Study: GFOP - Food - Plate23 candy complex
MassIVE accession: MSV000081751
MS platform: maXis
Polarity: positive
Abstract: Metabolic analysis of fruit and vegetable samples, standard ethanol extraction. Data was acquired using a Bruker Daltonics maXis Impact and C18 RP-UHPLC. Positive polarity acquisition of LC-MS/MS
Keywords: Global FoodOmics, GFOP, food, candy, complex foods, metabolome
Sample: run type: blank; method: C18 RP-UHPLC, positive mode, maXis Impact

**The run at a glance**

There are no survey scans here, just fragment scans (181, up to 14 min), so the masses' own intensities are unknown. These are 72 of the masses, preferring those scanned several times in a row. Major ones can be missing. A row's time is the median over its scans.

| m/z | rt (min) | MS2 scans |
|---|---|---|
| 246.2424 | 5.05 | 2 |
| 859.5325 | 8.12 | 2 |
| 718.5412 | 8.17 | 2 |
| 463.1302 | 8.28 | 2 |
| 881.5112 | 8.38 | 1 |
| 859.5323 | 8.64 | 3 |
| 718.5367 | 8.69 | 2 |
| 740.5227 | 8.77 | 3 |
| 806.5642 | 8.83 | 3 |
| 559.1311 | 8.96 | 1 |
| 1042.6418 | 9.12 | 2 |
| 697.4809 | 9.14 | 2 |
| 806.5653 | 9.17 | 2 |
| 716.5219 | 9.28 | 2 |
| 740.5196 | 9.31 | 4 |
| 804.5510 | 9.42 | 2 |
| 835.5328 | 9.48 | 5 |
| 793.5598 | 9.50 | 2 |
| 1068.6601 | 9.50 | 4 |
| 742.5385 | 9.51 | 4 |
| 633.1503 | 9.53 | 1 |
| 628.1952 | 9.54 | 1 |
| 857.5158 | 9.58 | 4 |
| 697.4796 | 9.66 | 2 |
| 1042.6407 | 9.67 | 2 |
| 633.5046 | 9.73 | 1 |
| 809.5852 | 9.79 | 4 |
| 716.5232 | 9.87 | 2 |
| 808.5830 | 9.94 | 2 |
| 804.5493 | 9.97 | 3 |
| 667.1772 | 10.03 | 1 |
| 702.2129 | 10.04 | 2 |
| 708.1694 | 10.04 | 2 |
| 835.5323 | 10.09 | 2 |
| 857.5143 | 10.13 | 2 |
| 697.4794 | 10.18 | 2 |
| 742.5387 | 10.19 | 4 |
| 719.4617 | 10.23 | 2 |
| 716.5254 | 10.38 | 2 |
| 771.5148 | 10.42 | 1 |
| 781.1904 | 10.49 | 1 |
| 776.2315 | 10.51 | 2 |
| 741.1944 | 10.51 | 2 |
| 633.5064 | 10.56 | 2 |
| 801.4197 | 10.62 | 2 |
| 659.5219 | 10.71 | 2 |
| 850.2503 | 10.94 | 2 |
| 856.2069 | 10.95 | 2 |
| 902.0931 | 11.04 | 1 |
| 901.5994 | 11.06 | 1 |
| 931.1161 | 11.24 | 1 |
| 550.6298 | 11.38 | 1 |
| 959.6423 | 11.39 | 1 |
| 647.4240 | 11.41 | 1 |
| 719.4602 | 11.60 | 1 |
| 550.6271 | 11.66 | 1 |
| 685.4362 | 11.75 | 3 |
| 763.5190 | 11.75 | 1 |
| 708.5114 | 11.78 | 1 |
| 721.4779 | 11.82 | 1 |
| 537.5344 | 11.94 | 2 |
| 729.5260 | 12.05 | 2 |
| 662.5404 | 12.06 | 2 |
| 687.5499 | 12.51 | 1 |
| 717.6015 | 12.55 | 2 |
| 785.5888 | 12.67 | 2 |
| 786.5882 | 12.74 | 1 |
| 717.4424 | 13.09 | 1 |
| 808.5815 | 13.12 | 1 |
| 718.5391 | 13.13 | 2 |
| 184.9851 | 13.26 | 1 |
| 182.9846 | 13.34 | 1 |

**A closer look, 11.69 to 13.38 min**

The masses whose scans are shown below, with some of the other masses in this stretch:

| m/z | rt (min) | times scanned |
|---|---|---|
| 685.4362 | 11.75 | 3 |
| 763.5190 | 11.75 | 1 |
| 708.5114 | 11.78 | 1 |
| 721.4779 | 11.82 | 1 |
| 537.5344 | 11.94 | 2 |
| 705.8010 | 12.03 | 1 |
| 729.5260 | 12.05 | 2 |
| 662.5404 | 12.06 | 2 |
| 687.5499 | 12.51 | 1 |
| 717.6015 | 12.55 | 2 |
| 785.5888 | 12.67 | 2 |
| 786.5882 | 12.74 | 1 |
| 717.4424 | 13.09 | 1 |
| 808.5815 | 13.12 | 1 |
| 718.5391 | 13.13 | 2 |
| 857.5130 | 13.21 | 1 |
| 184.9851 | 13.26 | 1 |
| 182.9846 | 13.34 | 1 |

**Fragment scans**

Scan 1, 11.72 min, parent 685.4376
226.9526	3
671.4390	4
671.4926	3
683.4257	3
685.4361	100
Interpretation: Ion formula C42H63NaO4P+; adduct and structure open. Another ion of the same compound would help confirm this.

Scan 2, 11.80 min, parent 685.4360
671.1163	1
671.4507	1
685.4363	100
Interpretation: Tentative composition C42H63NaO4P+. Another ion of the same compound would help confirm this.

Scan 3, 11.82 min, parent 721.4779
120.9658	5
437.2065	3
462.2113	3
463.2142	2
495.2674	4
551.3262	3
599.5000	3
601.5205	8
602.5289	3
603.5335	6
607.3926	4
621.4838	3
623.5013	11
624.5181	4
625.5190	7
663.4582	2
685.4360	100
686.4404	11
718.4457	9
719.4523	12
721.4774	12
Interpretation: Tentative composition C39H71NaO8P+. The call may need more than this one scan. Some main peaks are unassigned, so the spectrum may be mixed.

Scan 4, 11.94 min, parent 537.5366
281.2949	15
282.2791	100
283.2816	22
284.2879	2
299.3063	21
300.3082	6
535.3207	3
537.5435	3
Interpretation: [M+H]+ of C34H68N2O2; a weak lead is N-[2-(hexadecanoylamino)ethyl]hexadecanamide, CCCCCCCCCCCCCCCC(=O)NCCNC(=O)CCCCCCCCCCCCCCC or something close to it.
Peak assignments:
- 281.2949 C18H37N2+
- 282.2791 C18H36NO+
- 299.3063 C18H39N2O+

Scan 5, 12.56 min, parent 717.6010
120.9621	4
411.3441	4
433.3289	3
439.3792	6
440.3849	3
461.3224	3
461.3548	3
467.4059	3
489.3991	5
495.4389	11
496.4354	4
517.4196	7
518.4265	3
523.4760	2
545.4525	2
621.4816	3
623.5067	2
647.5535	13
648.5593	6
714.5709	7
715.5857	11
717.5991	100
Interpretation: Likely formula C43H82O6 ([M+Na]+, ion C43H82NaO6+). Class: Glycerolipids.
Peak assignments:
- 433.3289 C25H46NaO4+
- 439.3792 C27H51O4+
- 461.3224 C26H46NaO5+
- 517.4196 C31H58NaO4+
- 545.4525 C33H62NaO4+
- 647.5535 C39H76NaO5+ (loss of C4H6O)
- 717.5991 C43H82NaO6+ (precursor)

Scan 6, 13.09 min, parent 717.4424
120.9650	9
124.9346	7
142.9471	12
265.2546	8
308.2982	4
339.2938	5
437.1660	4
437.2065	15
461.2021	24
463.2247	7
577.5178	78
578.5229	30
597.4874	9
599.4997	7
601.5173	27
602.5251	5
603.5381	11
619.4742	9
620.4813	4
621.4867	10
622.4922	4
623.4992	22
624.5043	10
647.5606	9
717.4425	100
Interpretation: Tentative composition C39H67NaO8P+. This scan alone may not settle the call. Some main peaks are unassigned, so the spectrum may be mixed.

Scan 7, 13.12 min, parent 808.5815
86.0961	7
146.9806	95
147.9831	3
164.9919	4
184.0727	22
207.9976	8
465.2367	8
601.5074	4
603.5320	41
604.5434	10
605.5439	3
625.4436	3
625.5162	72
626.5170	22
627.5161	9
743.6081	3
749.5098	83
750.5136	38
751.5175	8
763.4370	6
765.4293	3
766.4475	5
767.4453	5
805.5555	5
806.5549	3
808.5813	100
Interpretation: Ion formula C44H84NNaO8P+; adduct and structure open.
Peak assignments:
- 86.0961 C5H12N+
- 146.9806 C2H5NaO4P+
- 164.9919 C2H7NaO5P+
- 207.9976 C3H8NNaO6P+
- 465.2367 C23H39NaO6P+
- 749.5098 C41H75NaO8P+ (loss of C3H9N)
- 808.5813 C44H84NNaO8P+ (precursor)

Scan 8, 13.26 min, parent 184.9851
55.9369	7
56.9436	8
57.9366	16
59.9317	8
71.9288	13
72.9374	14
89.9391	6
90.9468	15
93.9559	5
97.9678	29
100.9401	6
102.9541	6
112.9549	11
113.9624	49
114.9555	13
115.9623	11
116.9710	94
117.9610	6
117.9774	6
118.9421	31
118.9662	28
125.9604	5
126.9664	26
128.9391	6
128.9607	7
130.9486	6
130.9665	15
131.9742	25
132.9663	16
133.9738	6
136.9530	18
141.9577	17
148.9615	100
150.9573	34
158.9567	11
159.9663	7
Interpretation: Likely inorganic or metal-containing ion.

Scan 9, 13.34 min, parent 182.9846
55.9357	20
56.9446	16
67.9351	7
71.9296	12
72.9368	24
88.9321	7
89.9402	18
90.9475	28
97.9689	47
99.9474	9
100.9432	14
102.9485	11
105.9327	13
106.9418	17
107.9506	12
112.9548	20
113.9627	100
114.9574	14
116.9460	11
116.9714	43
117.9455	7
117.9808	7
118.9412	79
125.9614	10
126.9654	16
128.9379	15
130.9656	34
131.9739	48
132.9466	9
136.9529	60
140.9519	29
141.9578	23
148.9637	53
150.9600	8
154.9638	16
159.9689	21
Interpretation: Likely inorganic or metal-containing ion.

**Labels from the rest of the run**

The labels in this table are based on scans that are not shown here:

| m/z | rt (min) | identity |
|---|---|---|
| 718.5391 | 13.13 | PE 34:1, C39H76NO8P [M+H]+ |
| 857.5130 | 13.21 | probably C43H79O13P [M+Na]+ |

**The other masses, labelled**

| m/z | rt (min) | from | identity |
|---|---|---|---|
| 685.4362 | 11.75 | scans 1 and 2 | probably C42H63NaO4P+ |
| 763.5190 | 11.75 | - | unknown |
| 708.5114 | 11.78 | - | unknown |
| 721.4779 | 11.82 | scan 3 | tentatively C39H71NaO8P+ (the spectrum may be mixed) |
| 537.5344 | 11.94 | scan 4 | tentatively N-[2-(hexadecanoylamino)ethyl]hexadecanamide or an isomer, C34H68N2O2 [M+H]+, usually a lab contaminant |
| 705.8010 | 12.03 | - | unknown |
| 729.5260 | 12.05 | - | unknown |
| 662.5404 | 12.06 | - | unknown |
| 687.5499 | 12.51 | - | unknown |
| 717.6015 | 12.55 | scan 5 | probably C43H82O6 [M+Na]+ |
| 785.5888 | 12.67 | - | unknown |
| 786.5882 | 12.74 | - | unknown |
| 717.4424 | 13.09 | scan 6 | tentatively C39H67NaO8P+ (the spectrum may be mixed) |
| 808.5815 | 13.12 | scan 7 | C44H84NNaO8P+ |
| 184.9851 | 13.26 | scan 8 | probably an inorganic or metal-containing ion |
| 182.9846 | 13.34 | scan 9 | probably an inorganic or metal-containing ion |